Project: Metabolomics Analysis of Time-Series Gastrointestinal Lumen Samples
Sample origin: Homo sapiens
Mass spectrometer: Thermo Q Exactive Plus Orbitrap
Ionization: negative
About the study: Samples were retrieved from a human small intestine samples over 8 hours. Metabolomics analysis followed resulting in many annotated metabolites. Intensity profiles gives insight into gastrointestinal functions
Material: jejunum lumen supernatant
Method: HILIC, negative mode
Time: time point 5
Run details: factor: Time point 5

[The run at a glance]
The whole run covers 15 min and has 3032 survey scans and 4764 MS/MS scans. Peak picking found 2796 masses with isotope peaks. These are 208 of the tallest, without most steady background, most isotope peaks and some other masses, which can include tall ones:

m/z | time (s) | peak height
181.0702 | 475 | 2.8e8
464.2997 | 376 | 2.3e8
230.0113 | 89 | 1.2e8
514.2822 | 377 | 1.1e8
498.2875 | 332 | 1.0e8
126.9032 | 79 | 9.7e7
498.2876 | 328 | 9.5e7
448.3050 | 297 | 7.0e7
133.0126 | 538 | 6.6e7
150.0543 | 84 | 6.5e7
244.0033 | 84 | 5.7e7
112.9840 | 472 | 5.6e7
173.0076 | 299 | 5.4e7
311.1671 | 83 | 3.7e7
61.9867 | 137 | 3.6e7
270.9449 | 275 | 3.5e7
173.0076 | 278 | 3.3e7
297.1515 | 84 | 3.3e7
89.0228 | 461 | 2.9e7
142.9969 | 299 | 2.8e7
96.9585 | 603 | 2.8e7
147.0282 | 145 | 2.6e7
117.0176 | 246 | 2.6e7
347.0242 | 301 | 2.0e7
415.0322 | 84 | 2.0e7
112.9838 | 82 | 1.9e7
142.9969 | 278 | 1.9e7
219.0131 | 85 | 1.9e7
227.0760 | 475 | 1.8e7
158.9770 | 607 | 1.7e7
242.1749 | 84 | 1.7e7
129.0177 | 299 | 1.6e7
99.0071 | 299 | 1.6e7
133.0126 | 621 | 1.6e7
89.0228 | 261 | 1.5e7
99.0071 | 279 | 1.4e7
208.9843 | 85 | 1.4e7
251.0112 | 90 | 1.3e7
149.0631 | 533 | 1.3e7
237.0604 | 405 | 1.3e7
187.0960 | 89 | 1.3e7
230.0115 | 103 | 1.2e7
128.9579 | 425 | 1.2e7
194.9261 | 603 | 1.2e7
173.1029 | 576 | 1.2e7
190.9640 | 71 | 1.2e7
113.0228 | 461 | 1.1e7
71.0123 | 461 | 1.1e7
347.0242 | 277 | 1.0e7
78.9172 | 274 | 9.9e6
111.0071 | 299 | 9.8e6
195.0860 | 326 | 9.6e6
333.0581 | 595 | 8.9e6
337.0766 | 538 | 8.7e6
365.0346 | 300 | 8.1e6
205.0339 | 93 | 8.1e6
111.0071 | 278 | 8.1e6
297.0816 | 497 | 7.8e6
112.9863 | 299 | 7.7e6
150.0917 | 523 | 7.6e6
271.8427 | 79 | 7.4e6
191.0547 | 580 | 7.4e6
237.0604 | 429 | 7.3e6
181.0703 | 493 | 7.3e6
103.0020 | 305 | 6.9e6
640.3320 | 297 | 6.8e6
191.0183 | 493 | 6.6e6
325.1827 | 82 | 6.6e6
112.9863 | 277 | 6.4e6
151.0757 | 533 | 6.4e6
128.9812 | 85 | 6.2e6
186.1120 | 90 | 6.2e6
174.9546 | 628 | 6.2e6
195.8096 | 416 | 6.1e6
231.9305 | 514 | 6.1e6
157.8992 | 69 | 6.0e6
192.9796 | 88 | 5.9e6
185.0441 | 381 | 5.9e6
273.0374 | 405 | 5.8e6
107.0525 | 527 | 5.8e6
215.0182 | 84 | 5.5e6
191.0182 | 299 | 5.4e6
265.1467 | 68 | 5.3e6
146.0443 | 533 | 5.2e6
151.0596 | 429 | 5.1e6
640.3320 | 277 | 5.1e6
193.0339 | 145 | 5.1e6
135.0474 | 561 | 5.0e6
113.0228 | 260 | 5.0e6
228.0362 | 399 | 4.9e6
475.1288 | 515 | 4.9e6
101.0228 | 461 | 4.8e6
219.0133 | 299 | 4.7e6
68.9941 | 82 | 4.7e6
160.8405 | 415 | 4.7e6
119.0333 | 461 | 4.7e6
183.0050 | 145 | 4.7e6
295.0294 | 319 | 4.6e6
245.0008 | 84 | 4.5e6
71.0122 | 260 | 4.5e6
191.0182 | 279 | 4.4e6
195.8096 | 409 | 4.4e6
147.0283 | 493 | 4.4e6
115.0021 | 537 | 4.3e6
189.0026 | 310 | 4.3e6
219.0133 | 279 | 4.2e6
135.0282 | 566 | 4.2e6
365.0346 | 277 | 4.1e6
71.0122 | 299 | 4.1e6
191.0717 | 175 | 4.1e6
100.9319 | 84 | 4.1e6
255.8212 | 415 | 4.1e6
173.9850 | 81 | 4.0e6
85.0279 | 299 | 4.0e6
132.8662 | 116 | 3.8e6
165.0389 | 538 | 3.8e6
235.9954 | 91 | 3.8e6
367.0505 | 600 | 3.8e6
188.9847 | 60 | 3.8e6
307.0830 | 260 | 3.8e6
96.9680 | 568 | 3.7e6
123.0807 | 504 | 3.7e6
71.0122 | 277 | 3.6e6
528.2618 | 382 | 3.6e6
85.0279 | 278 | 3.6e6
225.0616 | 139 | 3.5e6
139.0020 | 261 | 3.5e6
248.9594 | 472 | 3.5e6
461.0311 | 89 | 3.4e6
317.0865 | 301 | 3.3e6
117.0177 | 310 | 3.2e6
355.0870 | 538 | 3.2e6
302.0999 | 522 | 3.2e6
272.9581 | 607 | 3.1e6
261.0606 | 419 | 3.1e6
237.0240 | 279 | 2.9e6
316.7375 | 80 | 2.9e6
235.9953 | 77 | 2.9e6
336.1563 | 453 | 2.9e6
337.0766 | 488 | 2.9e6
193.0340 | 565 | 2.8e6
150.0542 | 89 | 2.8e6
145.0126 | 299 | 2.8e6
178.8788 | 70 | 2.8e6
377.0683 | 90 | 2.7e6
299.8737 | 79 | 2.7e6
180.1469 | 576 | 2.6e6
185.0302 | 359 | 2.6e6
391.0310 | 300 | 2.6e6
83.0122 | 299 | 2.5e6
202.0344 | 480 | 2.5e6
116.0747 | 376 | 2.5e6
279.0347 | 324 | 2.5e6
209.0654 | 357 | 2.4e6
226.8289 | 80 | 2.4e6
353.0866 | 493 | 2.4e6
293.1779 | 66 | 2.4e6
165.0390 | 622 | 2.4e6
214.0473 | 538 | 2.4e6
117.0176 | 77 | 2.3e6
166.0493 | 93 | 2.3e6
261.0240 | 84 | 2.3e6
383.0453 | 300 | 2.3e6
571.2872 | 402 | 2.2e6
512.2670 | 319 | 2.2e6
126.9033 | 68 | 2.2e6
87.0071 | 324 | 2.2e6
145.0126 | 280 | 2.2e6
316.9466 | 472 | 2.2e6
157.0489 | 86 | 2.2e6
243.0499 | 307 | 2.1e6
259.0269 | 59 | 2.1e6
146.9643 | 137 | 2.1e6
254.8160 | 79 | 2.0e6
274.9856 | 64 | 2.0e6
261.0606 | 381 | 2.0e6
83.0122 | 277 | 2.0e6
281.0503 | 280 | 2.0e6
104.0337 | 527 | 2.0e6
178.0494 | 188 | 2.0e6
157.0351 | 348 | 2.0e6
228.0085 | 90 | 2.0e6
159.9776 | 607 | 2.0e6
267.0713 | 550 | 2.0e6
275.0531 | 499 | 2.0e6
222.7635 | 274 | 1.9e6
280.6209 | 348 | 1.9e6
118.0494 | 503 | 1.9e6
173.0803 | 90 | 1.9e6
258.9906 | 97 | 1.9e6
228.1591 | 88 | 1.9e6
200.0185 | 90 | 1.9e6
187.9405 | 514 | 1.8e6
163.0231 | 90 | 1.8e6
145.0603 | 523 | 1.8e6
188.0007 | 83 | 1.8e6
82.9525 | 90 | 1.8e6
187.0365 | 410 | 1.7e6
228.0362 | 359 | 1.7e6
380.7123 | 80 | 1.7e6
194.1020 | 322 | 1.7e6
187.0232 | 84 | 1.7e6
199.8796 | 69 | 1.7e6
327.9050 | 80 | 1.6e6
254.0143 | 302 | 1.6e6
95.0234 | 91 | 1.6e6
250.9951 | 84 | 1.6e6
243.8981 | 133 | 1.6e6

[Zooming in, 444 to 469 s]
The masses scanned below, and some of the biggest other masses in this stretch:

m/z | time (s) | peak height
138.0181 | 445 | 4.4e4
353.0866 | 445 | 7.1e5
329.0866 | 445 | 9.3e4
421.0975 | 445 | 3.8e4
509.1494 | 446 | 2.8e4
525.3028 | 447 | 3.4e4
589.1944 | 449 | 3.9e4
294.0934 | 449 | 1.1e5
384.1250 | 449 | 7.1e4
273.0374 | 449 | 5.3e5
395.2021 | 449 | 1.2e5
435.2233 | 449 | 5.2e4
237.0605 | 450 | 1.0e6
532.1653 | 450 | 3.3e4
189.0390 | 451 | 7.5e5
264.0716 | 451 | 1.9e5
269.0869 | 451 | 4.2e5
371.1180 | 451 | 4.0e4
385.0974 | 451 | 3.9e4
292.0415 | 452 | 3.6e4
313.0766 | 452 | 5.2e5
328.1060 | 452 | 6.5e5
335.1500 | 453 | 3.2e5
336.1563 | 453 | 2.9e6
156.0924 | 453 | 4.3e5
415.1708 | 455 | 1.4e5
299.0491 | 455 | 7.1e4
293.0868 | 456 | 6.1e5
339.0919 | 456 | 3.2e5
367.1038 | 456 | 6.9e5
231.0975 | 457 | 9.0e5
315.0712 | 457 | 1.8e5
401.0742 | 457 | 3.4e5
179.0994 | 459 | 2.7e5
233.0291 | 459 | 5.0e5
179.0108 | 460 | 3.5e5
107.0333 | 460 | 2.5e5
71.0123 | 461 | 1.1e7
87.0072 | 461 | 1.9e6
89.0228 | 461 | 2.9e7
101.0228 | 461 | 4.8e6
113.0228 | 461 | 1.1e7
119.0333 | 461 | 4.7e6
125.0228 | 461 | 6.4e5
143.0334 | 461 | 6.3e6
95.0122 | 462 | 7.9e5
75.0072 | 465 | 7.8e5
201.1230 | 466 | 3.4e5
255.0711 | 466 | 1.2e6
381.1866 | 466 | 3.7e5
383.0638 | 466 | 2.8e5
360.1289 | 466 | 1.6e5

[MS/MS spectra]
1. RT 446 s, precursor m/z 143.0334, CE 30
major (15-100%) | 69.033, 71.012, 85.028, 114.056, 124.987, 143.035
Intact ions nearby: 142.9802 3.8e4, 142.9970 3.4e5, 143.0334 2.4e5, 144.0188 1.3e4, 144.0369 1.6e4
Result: Ion formula C6H7O4-; adduct and structure open. Confidence 0.92.
Annotated peaks: 69.033 C4H5O- loss of C2H2O3 | 71.012 C3H3O2- loss of C3H4O2 | 85.028 C4H5O2- loss of C2H2O2 | 143.035 C6H7O4- precursor

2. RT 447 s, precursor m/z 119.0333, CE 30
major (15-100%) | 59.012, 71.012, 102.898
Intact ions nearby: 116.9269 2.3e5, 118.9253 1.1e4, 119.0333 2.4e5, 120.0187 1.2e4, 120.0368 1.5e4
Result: Ion formula C4H7O4-; adduct and structure open. Confidence 0.92.
Annotated peaks: 59.012 C2H3O2- loss of C2H4O2 | 71.012 C3H3O2- loss of CH4O2

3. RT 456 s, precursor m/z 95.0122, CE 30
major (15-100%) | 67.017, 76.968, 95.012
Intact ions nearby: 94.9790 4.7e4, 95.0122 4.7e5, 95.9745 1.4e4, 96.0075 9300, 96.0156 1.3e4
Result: Ion C5H3O2-, likely [M-H]- of C5H4O2; structure open.

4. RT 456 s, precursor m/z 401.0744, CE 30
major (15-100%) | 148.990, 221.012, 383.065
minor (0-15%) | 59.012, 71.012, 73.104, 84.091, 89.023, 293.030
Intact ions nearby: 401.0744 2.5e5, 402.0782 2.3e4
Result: Mass differences fit H2O to 383.065, C6H12O6 to 221.012. Small ions: 71.012 C3H3O2-. Candidate ion formulas, none certain: C16H18ClN2O8-, score 0.10. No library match.

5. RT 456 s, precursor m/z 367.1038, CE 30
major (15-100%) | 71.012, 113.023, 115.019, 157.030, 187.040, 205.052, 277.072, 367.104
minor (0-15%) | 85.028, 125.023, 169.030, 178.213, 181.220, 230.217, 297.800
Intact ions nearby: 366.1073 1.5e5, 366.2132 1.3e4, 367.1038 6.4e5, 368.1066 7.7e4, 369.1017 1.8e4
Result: Mass differences fit C6H10O5 to 205.052, C6H12O6 to 187.040. Candidate ion formulas, none certain: C14H23O9S-, score 0.65; C16H20N2O6P-, score 0.28. If right, neutral C14H24O9S, [M-H]-. If C14H23O9S-: assigned ions: 277.072 C11H17O6S-, 205.052 C8H13O4S-, 187.040 C8H11O3S-, 157.030 C7H9O2S-, 125.023 C6H5O3-, 113.023 C5H5O3-, 85.028 C4H5O2-, 71.012 C3H3O2-. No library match.

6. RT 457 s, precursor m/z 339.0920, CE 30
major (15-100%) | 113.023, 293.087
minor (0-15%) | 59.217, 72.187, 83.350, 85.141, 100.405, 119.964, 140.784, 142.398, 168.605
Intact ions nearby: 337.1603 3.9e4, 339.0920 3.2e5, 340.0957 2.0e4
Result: Ion formula C12H19O11-; adduct and structure open. Another ion of the same compound would help confirm this. Confidence 0.97.
Annotated peaks: 113.023 C5H5O3- | 293.087 C11H17O9- loss of CH2O2

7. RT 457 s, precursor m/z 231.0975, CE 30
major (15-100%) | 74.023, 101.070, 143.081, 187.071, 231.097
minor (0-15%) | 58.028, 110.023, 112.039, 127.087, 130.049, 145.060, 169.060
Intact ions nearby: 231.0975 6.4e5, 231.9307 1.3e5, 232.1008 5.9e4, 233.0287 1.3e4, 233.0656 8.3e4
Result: Ion C9H15N2O5-, likely [M-H]- of C9H16N2O5; structure open. Confidence 0.99.
Candidates for C9H16N2O5 [M-H]-, with the chance of each: 2-[[(2S)-2-acetamidopropanoyl]amino]-3-hydroxybutanoic acid, CC(=O)NC(C)C(=O)NC(C(=O)O)C(C)O (in silico), p=0.14 | not listed, p=0.86
Annotated peaks: 58.028 C2H4NO- | 74.023 C2H4NO2- | 101.070 C4H9N2O- | 110.023 C5H4NO2- | 112.039 C5H6NO2- | 130.049 C5H8NO3- | 143.081 C6H11N2O2- loss of C3H4O3 | 187.071 C7H11N2O4- loss of C2H4O | 231.097 C9H15N2O5- precursor

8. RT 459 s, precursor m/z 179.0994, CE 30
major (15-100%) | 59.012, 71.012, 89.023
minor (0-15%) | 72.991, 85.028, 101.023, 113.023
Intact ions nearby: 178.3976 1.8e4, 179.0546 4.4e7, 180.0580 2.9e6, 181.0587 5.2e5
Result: Formula: undetermined. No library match. The spectrum may be mixed.

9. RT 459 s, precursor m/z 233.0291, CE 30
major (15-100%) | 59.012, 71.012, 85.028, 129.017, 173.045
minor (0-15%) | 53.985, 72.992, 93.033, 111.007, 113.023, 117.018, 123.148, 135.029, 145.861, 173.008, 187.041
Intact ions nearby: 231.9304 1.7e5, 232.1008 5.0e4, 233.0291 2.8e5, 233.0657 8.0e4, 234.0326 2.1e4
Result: Formula only (level 4): C8H10O8, [M-H]-.
Annotated peaks: 59.012 C2H3O2- | 71.012 C3H3O2- | 72.992 C2HO3- | 85.028 C4H5O2- | 93.033 C6H5O- | 111.007 C5H3O3- | 113.023 C5H5O3- | 117.018 C4H5O4- | 129.017 C5H5O4- | 135.029 C4H7O5- loss of C4H2O3 | 173.008 C6H5O6- loss of C2H4O2

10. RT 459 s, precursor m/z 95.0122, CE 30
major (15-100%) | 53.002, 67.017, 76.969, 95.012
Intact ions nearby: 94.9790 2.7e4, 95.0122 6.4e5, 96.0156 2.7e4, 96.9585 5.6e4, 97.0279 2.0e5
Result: Ion C5H3O2-, likely [M-H]- of C5H4O2; structure open. Confidence 0.87.
Candidates for C5H4O2 [M-H]-, with the chance of each: 5-hydroxypent-2-en-4-ynal, O=CC=CC#CO, p=0.12 | Furfural, O=Cc1ccco1, p=0.09 | 3-methylidenecyclopropene-1-carboxylic acid, C=C1C=C1C(=O)O, p=0.04 | 3-hydroxy-4-methylidenecyclobut-2-en-1-one, C=C1C(=O)C=C1O, p=0.04 | not listed, p=0.71
Annotated peaks: 53.002 C3HO- loss of C2H2O | 67.017 C4H3O- loss of CO | 95.012 C5H3O2- precursor

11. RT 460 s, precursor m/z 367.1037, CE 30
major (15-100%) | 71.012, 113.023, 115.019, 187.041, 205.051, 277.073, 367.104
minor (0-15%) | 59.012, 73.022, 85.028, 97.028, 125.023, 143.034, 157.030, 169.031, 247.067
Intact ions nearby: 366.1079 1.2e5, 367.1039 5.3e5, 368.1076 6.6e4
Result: Mass differences fit C6H10O5 to 205.051, C6H12O6 to 187.041. Small ions: 71.012 C3H3O2-. Candidate ion formulas, none certain: C14H23O9S-, score 0.33; C16H20N2O6P-, score 0.25. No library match.

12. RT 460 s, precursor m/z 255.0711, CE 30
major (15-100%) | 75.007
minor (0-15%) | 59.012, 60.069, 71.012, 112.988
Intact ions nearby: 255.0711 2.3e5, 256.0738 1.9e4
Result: Ion formula probably C8H15O9-. Confidence 0.81.
Candidates for C8H16O9 [M-H]-, with the chance of each: O=C(CO)OC(O)C(O)C(O)C(O)C(O)CO, p=0.19 | 2,3,4,5,6,7,8-heptahydroxyoctanoic acid, O=C(O)C(O)C(O)C(O)C(O)C(O)C(O)CO, p=0.08 | 2-[(2R,3S,4R,5R)-1,2,3,4,5,6-hexahydroxyhexoxy]acetic acid, O=C(O)COC(O)C(O)C(O)C(O)C(O)CO, p=0.07 | not listed, p=0.66
Annotated peaks: 59.012 C2H3O2- | 71.012 C3H3O2- | 75.007 C2H3O3- | 112.988 C4HO4-

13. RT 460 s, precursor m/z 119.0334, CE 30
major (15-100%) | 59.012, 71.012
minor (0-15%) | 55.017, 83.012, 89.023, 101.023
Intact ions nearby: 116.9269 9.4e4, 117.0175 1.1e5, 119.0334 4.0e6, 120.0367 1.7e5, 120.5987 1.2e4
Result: Ion formula C4H7O4-; adduct and structure open. Confidence 0.92.
Annotated peaks: 55.017 C3H3O- loss of CH2O2 + H2O | 59.012 C2H3O2- loss of C2H4O2 | 71.012 C3H3O2- loss of CH4O2 | 83.012 C4H3O2- loss of 2 H2O | 101.023 C4H5O3- loss of H2O

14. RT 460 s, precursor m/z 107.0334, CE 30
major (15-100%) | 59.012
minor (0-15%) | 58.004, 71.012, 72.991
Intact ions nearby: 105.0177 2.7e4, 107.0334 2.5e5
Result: Ion C3H7O4-, likely [M-H]- of C3H8O4; structure open. Confidence 0.77.
Candidates for C3H8O4 [M-H]-, with the chance of each: 3-hydroperoxypropane-1,2-diol, OCC(O)COO, p=0.23 | not listed, p=0.77
Annotated peaks: 59.012 C2H3O2- loss of CH4O2 | 72.991 C2HO3-

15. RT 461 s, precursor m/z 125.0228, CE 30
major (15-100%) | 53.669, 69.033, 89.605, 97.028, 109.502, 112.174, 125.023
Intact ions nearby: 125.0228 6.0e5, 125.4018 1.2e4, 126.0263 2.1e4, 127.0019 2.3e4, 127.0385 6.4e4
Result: Ion formula probably C6H5O3-. Possibly formed in the source. Confidence 0.56.
Annotated peaks: 69.033 C4H5O- loss of C2O2 | 97.028 C5H5O2- loss of CO | 125.023 C6H5O3- precursor

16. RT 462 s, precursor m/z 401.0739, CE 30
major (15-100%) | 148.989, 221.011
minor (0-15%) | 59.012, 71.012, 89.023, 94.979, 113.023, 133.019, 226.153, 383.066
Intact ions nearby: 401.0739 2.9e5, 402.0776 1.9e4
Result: Mass differences fit C6H12O6 to 221.011. Small ions: 71.012 C3H3O2-, 59.012 C2H3O2-. Candidate ion formulas, none certain: C19H14FN2O7-, score 0.32. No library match.

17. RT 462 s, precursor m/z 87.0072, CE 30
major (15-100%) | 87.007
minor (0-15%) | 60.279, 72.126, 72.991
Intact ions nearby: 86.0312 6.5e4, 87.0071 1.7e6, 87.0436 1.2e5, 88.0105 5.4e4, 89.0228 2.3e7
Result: Ion formula C3H3O3-; adduct and structure open. Possibly formed in the source. Confidence 0.95.
Annotated peaks: 72.991 C2HO3- loss of CH2 | 87.007 C3H3O3- precursor

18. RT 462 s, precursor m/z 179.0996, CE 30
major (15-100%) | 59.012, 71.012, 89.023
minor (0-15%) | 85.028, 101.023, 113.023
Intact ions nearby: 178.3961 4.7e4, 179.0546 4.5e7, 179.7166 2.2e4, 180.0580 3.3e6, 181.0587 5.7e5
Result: Formula: undetermined. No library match. The spectrum may be mixed.

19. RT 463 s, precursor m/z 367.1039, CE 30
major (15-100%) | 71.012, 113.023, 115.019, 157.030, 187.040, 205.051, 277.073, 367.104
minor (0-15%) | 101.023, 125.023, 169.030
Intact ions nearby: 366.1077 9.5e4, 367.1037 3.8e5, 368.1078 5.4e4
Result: Mass differences fit C6H10O5 to 205.051, C6H12O6 to 187.040. Candidate ion formulas, none certain: C14H23O9S-, score 0.65. If right, neutral C14H24O9S, [M-H]-. If C14H23O9S-: fragment formulas: 277.073 C11H17O6S-, 205.051 C8H13O4S-, 187.040 C8H11O3S-, 169.030 C8H9O2S-, 157.030 C7H9O2S-, 125.023 C6H5O3-, 113.023 C5H5O3-, 101.023 C4H5O3-, 71.012 C3H3O2-. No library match.

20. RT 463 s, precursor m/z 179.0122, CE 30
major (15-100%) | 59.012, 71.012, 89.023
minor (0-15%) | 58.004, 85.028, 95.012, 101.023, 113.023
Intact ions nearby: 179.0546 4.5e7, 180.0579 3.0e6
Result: Small ions: 89.023 C3H5O3-, 71.012 C3H3O2-, 59.012 C2H3O2-. Often a marker: 89.023 (lactate); isomers are possible. Formula: undetermined. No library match. The spectrum may be mixed.

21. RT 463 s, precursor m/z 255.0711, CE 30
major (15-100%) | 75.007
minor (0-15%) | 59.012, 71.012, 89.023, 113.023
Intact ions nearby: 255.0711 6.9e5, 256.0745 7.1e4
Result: Ion formula probably C8H15O9-. Confidence 0.81.
Candidates for C8H16O9 [M-H]-, with the chance of each: O=C(CO)OC(O)C(O)C(O)C(O)C(O)CO, p=0.19 | 2,3,4,5,6,7,8-heptahydroxyoctanoic acid, O=C(O)C(O)C(O)C(O)C(O)C(O)C(O)CO, p=0.08 | 2-[(2R,3S,4R,5R)-1,2,3,4,5,6-hexahydroxyhexoxy]acetic acid, O=C(O)COC(O)C(O)C(O)C(O)C(O)CO, p=0.07 | not listed, p=0.66
Annotated peaks: 59.012 C2H3O2- | 71.012 C3H3O2- | 75.007 C2H3O3- | 89.023 C3H5O3-

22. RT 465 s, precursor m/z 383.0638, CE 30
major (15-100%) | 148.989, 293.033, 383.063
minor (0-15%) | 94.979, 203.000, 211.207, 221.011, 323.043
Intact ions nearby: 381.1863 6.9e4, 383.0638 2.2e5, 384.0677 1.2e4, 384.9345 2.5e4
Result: Mass differences fit C6H12O6 to 203.000. Candidate ion formulas, none certain: C13H19O11S-, score 0.55; C15H16N2O8P-, score 0.33. If C13H19O11S-: assigned product ions: 323.043 C11H15O9S-, 293.033 C10H13O8S-, 148.989 C4H5O4S-, 94.979 CH3O3S-. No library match.

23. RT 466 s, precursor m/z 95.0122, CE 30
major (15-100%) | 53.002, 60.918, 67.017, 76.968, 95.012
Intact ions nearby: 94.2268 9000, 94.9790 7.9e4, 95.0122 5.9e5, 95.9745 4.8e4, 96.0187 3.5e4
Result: Ion C5H3O2-, likely [M-H]- of C5H4O2; structure open.

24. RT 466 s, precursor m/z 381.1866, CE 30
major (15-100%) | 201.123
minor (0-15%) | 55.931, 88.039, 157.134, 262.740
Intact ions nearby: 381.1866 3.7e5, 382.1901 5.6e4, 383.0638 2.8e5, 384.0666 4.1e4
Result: Mass differences fit C6H12O6 to 201.123. Candidate ion formulas, none certain: C15H29N2O9-, score 0.18. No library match.

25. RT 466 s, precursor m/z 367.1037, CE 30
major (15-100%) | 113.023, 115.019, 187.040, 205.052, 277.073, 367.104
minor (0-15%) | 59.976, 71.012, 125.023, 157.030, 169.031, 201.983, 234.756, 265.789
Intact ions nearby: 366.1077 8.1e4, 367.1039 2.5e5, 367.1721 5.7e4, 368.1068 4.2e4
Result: Mass differences fit C6H10O5 to 205.052, C6H12O6 to 187.040. Small ions: 71.012 C3H3O2-. Candidate ion formulas, none certain: C16H20N2O6P-, score 0.45. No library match.

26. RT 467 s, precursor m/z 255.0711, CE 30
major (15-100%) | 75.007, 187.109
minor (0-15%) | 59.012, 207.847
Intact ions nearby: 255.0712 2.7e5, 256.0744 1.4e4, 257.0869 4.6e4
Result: Ion formula probably C8H15O9-. A better scan would help confirm this. Confidence 0.79.
Candidates for C8H16O9 [M-H]-, with the chance of each: O=C(CO)OC(O)C(O)C(O)C(O)C(O)CO, p=0.14 | 2,3,4,5,6,7,8-heptahydroxyoctanoic acid, O=C(O)C(O)C(O)C(O)C(O)C(O)C(O)CO, p=0.06 | 2-[(2R,3S,4R,5R)-1,2,3,4,5,6-hexahydroxyhexoxy]acetic acid, O=C(O)COC(O)C(O)C(O)C(O)C(O)CO, p=0.05 | not listed, p=0.75
Annotated peaks: 59.012 C2H3O2- | 75.007 C2H3O3-

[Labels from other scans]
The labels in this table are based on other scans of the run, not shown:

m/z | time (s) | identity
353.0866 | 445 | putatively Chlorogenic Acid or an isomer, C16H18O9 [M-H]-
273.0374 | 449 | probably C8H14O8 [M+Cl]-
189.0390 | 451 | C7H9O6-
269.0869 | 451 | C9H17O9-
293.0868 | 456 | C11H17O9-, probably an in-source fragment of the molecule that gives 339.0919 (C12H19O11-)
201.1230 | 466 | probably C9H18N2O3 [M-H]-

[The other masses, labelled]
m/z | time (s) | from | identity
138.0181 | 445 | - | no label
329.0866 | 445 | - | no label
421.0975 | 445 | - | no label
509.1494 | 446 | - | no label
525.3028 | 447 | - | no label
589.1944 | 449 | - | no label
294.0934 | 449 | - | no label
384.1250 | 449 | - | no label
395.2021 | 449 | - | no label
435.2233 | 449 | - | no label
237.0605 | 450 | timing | probably [M-H]- of the molecule that gives 273.0374 (C8H14O8)
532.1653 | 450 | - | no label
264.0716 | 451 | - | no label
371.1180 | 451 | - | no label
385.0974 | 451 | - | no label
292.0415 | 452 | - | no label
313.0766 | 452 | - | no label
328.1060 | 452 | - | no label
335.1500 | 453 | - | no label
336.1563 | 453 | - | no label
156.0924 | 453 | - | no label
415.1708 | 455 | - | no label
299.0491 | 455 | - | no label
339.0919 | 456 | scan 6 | probably C12H19O11-
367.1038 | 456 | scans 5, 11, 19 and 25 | no label
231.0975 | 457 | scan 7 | probably C9H16N2O5 [M-H]-
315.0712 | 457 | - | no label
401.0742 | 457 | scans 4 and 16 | no label
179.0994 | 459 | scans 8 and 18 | no label
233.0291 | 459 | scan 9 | probably C8H10O8 [M-H]-
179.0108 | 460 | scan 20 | no label
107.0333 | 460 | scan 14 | probably C3H8O4 [M-H]-
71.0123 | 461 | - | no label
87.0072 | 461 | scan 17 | probably C3H3O3-
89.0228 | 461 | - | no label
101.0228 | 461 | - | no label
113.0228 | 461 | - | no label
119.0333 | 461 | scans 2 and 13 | C4H7O4-
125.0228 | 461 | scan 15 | tentatively C6H5O3-
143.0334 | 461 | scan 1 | C6H7O4-
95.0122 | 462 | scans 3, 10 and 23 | probably C5H4O2 [M-H]-
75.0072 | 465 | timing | probably an in-source fragment of the molecule that gives 255.0711 (tentatively C8H15O9-)
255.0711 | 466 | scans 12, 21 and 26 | tentatively C8H15O9-
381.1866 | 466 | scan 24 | no label
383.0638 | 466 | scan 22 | no label
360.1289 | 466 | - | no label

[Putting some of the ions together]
- At 449 s, 2 masses probably come from one molecule, C8H14O8: 273.0374 [M+Cl]- and 237.0605 [M-H]-.